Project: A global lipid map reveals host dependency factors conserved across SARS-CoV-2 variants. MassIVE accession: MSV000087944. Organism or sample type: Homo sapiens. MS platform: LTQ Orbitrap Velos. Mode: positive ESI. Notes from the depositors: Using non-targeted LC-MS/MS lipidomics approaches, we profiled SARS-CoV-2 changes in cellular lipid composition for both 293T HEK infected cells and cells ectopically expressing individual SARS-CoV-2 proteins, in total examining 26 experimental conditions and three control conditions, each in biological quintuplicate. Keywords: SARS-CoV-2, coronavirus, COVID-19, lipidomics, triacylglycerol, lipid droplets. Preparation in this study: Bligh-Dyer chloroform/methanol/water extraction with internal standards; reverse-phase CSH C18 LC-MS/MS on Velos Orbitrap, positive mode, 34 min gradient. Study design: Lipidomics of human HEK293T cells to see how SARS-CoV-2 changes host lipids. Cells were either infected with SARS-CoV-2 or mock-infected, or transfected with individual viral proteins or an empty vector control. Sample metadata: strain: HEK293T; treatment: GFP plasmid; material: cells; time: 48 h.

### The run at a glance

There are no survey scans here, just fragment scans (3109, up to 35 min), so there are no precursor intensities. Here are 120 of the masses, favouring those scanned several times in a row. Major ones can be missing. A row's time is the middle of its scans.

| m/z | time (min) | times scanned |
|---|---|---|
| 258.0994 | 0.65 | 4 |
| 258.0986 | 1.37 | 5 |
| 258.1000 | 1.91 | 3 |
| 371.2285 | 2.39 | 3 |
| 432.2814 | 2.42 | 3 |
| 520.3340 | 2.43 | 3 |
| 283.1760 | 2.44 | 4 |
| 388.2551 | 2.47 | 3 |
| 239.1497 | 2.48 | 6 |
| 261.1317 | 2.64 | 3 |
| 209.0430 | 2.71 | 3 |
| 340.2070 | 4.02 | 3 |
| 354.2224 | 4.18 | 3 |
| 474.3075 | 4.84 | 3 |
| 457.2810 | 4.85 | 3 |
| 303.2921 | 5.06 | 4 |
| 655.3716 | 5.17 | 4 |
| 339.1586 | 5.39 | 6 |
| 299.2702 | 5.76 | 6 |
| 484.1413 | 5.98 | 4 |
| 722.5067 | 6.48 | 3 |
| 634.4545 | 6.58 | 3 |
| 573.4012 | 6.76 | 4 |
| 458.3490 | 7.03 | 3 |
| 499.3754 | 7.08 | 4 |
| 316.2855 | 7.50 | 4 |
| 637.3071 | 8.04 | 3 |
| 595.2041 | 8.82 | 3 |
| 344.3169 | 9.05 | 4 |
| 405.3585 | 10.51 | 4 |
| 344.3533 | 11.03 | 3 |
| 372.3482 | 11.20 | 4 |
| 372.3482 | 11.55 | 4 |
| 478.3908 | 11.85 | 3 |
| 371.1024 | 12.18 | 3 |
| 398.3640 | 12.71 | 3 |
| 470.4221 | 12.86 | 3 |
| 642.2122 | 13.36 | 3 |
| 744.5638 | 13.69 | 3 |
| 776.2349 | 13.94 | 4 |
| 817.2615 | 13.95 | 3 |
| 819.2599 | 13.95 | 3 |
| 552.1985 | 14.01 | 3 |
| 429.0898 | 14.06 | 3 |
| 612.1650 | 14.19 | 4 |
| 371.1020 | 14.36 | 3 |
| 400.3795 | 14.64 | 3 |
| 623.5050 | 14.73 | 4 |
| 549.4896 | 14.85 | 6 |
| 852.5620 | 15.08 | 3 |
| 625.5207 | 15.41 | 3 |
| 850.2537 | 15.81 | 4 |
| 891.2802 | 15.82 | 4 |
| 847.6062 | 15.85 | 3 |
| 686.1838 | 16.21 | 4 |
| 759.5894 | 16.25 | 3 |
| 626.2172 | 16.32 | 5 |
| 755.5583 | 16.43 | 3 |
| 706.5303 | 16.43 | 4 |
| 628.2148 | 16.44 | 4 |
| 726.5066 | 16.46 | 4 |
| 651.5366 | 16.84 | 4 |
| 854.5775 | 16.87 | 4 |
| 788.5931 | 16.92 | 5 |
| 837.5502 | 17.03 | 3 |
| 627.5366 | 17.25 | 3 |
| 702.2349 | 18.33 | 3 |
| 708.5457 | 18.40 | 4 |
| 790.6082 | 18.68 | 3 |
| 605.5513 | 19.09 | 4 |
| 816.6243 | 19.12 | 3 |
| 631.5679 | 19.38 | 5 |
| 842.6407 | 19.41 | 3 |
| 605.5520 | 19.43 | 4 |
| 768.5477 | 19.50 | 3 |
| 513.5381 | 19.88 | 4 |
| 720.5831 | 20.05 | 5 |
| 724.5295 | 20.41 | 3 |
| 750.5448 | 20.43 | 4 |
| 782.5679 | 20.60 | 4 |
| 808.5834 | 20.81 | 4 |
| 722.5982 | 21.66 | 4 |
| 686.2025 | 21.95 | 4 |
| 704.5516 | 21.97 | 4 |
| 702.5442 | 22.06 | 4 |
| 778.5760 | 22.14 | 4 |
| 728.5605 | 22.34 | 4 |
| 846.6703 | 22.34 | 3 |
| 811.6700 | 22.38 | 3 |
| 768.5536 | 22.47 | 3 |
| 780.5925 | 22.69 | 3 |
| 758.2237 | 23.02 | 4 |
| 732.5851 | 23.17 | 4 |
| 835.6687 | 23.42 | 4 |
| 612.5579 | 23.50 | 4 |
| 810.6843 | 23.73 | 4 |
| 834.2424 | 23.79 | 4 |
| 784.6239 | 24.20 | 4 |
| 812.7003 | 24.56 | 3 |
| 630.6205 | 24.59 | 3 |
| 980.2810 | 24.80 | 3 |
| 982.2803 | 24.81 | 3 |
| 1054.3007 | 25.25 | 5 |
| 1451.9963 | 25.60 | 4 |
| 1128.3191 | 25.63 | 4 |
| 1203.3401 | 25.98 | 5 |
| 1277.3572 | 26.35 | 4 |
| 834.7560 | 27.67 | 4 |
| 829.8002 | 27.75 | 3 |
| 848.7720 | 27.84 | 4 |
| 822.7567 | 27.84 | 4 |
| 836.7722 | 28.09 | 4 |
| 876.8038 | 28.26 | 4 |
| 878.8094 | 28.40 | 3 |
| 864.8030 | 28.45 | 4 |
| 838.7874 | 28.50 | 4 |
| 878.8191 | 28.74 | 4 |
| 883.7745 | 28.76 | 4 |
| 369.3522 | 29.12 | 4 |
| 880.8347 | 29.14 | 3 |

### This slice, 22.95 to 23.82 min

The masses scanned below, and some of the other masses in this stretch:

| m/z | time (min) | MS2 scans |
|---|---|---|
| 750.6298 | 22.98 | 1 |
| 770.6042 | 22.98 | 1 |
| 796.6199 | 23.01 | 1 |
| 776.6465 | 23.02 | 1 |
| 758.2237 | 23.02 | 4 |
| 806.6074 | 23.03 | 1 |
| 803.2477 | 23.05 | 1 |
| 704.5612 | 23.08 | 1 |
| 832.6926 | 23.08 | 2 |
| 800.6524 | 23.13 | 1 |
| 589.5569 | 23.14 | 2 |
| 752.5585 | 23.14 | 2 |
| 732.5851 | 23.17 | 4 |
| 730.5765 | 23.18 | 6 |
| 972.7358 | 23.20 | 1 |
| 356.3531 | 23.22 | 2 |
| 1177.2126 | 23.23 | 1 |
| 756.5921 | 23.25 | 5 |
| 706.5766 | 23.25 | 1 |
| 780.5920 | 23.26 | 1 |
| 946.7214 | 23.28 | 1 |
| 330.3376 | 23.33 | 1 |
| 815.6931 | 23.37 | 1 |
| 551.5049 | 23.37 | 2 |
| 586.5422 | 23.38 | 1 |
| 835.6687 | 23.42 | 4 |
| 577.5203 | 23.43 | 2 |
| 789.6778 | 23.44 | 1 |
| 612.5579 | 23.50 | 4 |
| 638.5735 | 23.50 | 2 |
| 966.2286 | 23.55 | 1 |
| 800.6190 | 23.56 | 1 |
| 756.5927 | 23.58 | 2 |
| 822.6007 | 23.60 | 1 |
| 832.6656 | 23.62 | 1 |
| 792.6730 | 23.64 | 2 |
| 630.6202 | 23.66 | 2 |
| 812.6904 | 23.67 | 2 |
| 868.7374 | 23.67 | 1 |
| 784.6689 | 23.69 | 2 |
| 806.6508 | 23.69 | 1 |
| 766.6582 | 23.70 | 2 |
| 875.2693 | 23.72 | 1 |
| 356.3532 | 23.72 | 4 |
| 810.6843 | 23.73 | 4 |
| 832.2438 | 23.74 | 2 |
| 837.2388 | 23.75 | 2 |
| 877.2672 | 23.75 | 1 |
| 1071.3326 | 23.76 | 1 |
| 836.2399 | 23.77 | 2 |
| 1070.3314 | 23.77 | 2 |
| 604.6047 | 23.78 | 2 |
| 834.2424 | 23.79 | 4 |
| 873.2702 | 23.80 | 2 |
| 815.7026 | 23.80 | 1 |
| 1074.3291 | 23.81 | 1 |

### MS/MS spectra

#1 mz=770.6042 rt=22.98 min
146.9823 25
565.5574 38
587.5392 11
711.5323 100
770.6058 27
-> Ion C42H86NNaO7P+, likely [M+Na]+ of C42H86NO7P; structure open. (p = 0.87). Likely class: Glycerophospholipids.
Peak assignments: m/z 770.6058 C42H86NNaO7P+ (precursor); m/z 711.5323 C39H77NaO7P+; m/z 587.5392 C37H72NaO3+; m/z 565.5574 C37H73O3+; m/z 146.9823 C2H5NaO4P+

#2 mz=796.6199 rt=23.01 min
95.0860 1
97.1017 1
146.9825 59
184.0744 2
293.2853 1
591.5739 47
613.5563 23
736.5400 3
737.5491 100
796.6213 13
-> Best ion formula, uncertain: C44H88NNaO7P+. (p = 0.80). Likely class: Glycerophospholipids.
Peak assignments: m/z 796.6213 C44H88NNaO7P+ (precursor); m/z 737.5491 C41H79NaO7P+; m/z 591.5739 C39H75O3+; m/z 146.9825 C2H5NaO4P+

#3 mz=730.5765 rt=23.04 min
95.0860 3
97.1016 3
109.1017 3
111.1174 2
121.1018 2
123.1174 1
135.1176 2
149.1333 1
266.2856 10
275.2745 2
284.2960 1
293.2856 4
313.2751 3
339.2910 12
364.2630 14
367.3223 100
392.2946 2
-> Ion formula C41H81NO7P+; adduct and structure open. (p = 0.99). Likely class: Glycerophospholipids.
Peak assignments: m/z 367.3223 C23H43O3+; m/z 364.2630 C18H39NO4P+; m/z 339.2910 C21H39O3+; m/z 266.2856 C18H36N+

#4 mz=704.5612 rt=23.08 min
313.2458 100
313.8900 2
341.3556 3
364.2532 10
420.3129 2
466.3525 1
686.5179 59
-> Best ion formula, uncertain: C39H79NO7P+. A better scan would help confirm this. Some main peaks are unassigned, so the spectrum may be mixed.

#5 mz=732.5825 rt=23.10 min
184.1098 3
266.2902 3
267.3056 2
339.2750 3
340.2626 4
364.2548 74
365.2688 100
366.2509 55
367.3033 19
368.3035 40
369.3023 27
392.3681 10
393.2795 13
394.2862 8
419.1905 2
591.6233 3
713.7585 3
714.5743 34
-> Best ion formula, uncertain: C41H81NO7P+. What was isolated is the M+2 isotope of that ion. (p = 0.57)

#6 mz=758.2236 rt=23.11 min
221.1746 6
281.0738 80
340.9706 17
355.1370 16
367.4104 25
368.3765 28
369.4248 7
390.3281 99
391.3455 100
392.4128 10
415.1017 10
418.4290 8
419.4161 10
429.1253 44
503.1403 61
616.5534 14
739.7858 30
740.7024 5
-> Likely siloxane background ion. A better scan would help confirm this. (p = 0.93)

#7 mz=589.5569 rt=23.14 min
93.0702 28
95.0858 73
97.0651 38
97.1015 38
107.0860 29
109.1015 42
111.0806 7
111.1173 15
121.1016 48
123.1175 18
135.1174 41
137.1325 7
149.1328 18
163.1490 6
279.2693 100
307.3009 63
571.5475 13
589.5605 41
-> Ion formula C39H73O3+; adduct and structure open. (p = 0.99).
Peak assignments: m/z 589.5605 C39H73O3+ (precursor); m/z 571.5475 C39H71O2+; m/z 307.3009 C21H39O+; m/z 279.2693 C19H35O+; m/z 163.1490 C12H19+; m/z 149.1328 C11H17+; m/z 137.1325 C10H17+; m/z 135.1174 C10H15+; m/z 123.1175 C9H15+; m/z 121.1016 C9H13+; m/z 111.1173 C8H15+; m/z 111.0806 C7H11O+; m/z 109.1015 C8H13+; m/z 107.0860 C8H11+; m/z 97.1015 C7H13+; m/z 97.0651 C6H9O+; m/z 95.0858 C7H11+; m/z 93.0702 C7H9+

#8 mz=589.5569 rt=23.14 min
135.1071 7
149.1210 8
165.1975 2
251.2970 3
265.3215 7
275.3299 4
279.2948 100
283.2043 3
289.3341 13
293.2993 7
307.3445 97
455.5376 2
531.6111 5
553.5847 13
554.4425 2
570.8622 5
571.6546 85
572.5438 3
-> Best ion formula, uncertain: C39H73O3+. A better scan would help confirm this. Some main peaks are unassigned, so the spectrum may be mixed.

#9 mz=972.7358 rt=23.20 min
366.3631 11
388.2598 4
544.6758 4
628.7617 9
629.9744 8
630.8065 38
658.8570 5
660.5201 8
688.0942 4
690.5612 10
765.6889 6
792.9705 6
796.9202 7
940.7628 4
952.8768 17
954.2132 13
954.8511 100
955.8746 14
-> Best ion formula, uncertain: C54H102NO13+. A better scan would help confirm this. Some main peaks are unassigned, so the spectrum may be mixed.

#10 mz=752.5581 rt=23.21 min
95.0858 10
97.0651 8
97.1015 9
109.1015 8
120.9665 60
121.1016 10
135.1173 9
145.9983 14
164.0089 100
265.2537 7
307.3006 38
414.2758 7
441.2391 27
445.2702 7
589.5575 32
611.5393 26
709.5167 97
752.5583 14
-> Ion C41H80NNaO7P+, likely [M+Na]+ of C41H80NO7P; structure open. (p = 0.80). Likely class: Glycerophospholipids. A better scan would help confirm this.
Peak assignments: m/z 752.5583 C41H80NNaO7P+ (precursor); m/z 709.5167 C39H75NaO7P+; m/z 611.5393 C39H72NaO3+; m/z 589.5575 C39H73O3+; m/z 445.2702 C21H43NaO6P+; m/z 441.2391 C21H39NaO6P+; m/z 414.2758 C20H42NNaO4P+; m/z 307.3006 C21H39O+; m/z 265.2537 C18H33O+; m/z 164.0089 C2H8NNaO4P+; m/z 145.9983 C2H6NNaO3P+; m/z 135.1173 C10H15+; m/z 121.1016 C9H13+; m/z 109.1015 C8H13+; m/z 97.1015 C7H13+; m/z 97.0651 C6H9O+; m/z 95.0858 C7H11+

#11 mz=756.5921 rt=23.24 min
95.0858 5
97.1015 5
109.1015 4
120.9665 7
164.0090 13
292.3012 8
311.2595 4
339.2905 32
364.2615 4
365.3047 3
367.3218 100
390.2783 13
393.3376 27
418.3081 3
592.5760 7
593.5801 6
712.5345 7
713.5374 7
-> Ion formula C43H83NO7P+; adduct and structure open. (p = 0.98). Likely class: Glycerophospholipids.
Peak assignments: m/z 393.3376 C25H45O3+; m/z 390.2783 C20H41NO4P+; m/z 367.3218 C23H43O3+; m/z 339.2905 C21H39O3+; m/z 311.2595 C19H35O3+; m/z 292.3012 C20H38N+; m/z 97.1015 C7H13+; m/z 95.0858 C7H11+

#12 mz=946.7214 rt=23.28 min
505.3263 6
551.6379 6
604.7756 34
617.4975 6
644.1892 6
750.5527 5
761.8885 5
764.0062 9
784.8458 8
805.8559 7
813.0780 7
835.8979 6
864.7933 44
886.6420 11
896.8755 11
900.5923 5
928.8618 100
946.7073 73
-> Best ion formula, uncertain: C52H100NO13+. A better scan would help confirm this. Some main peaks are unassigned, so the spectrum may be mixed.

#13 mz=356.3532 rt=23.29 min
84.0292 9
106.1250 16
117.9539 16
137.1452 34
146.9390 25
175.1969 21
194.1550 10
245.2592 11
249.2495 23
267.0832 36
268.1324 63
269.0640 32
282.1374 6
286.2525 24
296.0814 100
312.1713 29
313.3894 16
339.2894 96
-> Ion formula C22H46NO2+; adduct and structure open. Some main peaks are unassigned, so the spectrum may be mixed.

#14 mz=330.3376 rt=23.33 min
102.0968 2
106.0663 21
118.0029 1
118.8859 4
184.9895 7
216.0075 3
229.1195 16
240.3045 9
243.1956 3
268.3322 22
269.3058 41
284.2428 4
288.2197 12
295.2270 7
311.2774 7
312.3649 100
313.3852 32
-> Best ion formula, uncertain: C20H44NO2+. Some main peaks are unassigned, so the spectrum may be mixed.

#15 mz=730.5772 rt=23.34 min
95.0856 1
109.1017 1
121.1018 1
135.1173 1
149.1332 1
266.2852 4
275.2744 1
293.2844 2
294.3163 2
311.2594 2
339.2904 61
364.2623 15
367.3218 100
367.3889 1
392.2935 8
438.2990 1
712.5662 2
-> Comes out with scan 10, and the two masses fit one molecule, C41H80NO7P, as [M+Na]+ there and [M+H]+ here. That would make the ion C41H81NO7P+.
Peak assignments: m/z 392.2935 C20H43NO4P+; m/z 367.3218 C23H43O3+; m/z 364.2623 C18H39NO4P+; m/z 339.2904 C21H39O3+; m/z 266.2852 C18H36N+

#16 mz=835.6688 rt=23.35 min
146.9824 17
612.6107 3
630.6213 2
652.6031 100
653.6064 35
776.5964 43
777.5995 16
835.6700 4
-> Ion C47H93N2NaO6P+, likely [M+Na]+ of C47H93N2O6P; structure open. (p = 0.95). Likely class: Sphingolipids.
Peak assignments: m/z 835.6700 C47H93N2NaO6P+ (precursor); m/z 776.5964 C44H84NNaO6P+; m/z 146.9824 C2H5NaO4P+

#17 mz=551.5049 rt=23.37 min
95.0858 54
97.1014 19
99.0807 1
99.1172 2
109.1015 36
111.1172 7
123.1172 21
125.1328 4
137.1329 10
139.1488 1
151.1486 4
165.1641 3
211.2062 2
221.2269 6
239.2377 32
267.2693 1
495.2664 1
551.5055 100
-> Ion formula C35H67O4+; adduct and structure open. (p = 1.00). Likely class: Glycerolipids.
Peak assignments: m/z 551.5055 C35H67O4+ (precursor); m/z 239.2377 C16H31O+; m/z 221.2269 C16H29+; m/z 165.1641 C12H21+; m/z 151.1486 C11H19+; m/z 137.1329 C10H17+; m/z 125.1328 C9H17+; m/z 123.1172 C9H15+; m/z 111.1172 C8H15+; m/z 109.1015 C8H13+; m/z 97.1014 C7H13+; m/z 95.0858 C7H11+

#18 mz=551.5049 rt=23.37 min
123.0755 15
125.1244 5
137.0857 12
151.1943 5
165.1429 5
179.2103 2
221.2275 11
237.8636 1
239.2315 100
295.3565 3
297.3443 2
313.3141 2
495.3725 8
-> Ion formula C35H67O4+; adduct and structure open. A better scan would help confirm this.

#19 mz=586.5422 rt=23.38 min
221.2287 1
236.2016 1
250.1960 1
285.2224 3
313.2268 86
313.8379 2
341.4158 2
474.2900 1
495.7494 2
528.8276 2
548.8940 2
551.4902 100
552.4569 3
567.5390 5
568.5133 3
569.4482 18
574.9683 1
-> Best ion formula, uncertain: C35H72NO5+.

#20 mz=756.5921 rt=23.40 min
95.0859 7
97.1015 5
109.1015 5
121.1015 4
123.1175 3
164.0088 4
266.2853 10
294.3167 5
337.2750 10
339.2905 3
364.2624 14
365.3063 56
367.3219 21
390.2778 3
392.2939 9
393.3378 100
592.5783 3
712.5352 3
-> Ion formula C43H83NO7P+; adduct and structure open. (p = 1.00). Likely class: Glycerophospholipids.
Peak assignments: m/z 393.3378 C25H45O3+; m/z 392.2939 C20H43NO4P+; m/z 367.3219 C23H43O3+; m/z 365.3063 C23H41O3+; m/z 364.2624 C18H39NO4P+; m/z 337.2750 C21H37O3+; m/z 294.3167 C20H40N+; m/z 266.2853 C18H36N+; m/z 109.1015 C8H13+; m/z 97.1015 C7H13+; m/z 95.0859 C7H11+

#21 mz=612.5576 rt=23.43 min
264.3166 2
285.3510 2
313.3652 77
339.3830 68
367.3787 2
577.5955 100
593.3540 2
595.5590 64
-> Ion formula C37H74NO5+; adduct and structure open. A better scan would help confirm this. Some main peaks are unassigned, so the spectrum may be mixed.

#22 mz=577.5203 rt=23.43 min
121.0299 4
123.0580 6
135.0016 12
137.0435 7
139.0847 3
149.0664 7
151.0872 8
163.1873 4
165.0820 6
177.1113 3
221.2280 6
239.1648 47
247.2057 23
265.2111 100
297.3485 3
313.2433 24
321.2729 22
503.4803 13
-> Best ion formula, uncertain: C37H69O4+. Some main peaks are unassigned, so the spectrum may be mixed.

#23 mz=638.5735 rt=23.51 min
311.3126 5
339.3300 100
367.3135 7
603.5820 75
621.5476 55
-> Ion formula C39H76NO5+; adduct and structure open. A better scan would help confirm this. Some main peaks are unassigned, so the spectrum may be mixed.

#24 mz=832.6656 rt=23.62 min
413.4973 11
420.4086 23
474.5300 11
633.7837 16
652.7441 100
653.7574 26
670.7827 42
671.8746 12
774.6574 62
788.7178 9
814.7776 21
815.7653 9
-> Best ion formula, uncertain: C48H91NNaO8+. This ion alone may not settle the call.

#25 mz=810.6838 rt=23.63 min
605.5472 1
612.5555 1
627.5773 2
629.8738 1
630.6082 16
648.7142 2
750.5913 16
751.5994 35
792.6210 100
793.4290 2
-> Best ion formula, uncertain: C48H92NO8+. A better scan would help confirm this. Some main peaks are unassigned, so the spectrum may be mixed.

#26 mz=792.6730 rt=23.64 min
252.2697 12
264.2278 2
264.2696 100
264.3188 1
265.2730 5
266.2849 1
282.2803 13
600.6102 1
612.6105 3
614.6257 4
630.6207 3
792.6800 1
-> Probably HexCer 42:2;O2, C48H91NO8, as [M+H-H2O]+. (p = 0.82).
Peak assignments: m/z 792.6800 C48H90NO7+ (precursor); m/z 614.6257 C42H80NO+; m/z 282.2803 C18H36NO+; m/z 264.2696 C18H34N+; m/z 252.2697 C17H34N+

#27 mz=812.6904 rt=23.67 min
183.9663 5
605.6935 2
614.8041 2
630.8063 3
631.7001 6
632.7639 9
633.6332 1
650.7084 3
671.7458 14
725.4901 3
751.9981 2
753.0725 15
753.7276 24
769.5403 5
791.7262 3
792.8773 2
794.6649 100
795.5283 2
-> Best ion formula, uncertain: C48H92NO8+. What was isolated is the M+2 isotope of that ion. (p = 0.68)

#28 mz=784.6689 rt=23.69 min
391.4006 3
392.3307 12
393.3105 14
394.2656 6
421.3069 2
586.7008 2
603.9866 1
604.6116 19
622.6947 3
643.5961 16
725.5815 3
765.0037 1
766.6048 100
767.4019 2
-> Best ion formula, uncertain: C46H90NO8+. Some main peaks are unassigned, so the spectrum may be mixed.

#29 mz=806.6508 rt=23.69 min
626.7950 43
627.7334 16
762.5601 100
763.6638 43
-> Best ion formula, uncertain: C46H89NNaO8+. This ion alone may not settle the call.

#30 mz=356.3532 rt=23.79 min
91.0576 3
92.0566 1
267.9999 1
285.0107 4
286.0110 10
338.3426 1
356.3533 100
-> Ion formula C22H46NO2+; adduct and structure open. A better scan would help confirm this.

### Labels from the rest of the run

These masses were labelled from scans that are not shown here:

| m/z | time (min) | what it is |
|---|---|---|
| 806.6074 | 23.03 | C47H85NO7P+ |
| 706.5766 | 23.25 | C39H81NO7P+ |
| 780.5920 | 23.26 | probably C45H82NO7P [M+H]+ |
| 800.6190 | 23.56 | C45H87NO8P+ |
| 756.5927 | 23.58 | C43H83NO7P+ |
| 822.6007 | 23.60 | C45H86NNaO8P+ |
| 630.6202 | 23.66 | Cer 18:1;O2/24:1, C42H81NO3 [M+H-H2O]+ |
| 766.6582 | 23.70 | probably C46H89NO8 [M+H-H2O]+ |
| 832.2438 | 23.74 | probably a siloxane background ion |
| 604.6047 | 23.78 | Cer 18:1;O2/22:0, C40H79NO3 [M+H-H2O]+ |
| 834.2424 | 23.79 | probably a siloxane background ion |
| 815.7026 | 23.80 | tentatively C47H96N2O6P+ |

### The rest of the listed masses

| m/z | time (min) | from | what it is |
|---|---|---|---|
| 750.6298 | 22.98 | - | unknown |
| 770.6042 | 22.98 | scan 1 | probably C42H86NO7P [M+Na]+ |
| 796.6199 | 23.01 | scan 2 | tentatively C44H88NNaO7P+ |
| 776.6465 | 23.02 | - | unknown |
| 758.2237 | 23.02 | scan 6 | probably a siloxane background ion |
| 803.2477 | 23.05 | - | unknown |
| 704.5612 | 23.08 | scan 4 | tentatively C39H79NO7P+ (the spectrum may be mixed) |
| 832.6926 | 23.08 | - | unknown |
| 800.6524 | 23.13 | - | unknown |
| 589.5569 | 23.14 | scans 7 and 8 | C39H73O3+ |
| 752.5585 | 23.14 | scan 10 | probably C41H80NO7P [M+Na]+ |
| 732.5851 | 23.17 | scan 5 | perhaps an isotope peak of C41H81NO7P+ |
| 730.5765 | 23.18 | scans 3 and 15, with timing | probably [M+H]+ of the molecule that gives 752.5585 (C41H80NO7P) |
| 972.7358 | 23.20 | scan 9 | tentatively C54H102NO13+ (the spectrum may be mixed) |
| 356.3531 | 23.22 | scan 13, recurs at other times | probably C22H46NO2+ (the spectrum may be mixed) (perhaps background, or a peak's tail) |
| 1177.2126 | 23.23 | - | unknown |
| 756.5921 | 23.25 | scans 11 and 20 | C43H83NO7P+ |
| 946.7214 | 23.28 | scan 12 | tentatively C52H100NO13+ (the spectrum may be mixed) |
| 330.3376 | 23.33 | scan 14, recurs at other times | tentatively C20H44NO2+ (the spectrum may be mixed) (perhaps background, or a peak's tail) |
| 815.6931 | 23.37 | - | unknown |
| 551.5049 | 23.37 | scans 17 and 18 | C35H67O4+ |
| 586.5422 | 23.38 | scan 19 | tentatively C35H72NO5+ |
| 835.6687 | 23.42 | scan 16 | probably C47H93N2O6P [M+Na]+ |
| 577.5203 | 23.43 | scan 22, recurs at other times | tentatively C37H69O4+ (the spectrum may be mixed) (perhaps background, or a peak's tail) |
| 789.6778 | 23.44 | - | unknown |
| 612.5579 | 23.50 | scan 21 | probably C37H74NO5+ (the spectrum may be mixed) |
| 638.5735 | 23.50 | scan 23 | probably C39H76NO5+ (the spectrum may be mixed) |
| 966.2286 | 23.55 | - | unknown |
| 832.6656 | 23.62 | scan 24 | tentatively C48H91NNaO8+ |
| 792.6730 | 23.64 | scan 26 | likely HexCer 42:2;O2, C48H91NO8 [M+H-H2O]+ |
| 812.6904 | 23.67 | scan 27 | perhaps an isotope peak of C48H92NO8+ |
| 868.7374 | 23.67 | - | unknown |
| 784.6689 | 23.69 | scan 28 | tentatively C46H90NO8+ (the spectrum may be mixed) |
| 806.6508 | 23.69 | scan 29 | tentatively C46H89NNaO8+ |
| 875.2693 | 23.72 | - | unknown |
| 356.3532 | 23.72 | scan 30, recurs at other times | probably C22H46NO2+ (perhaps background, or a peak's tail) |
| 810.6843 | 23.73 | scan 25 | tentatively C48H92NO8+ (the spectrum may be mixed) |
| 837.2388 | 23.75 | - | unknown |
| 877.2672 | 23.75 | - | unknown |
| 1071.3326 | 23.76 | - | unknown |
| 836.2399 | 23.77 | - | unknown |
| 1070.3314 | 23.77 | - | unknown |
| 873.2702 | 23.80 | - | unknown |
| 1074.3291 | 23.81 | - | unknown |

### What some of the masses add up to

- At 23.14 min, 2 masses probably come from one molecule, C41H80NO7P: 752.5585 [M+Na]+ and 730.5765 [M+H]+.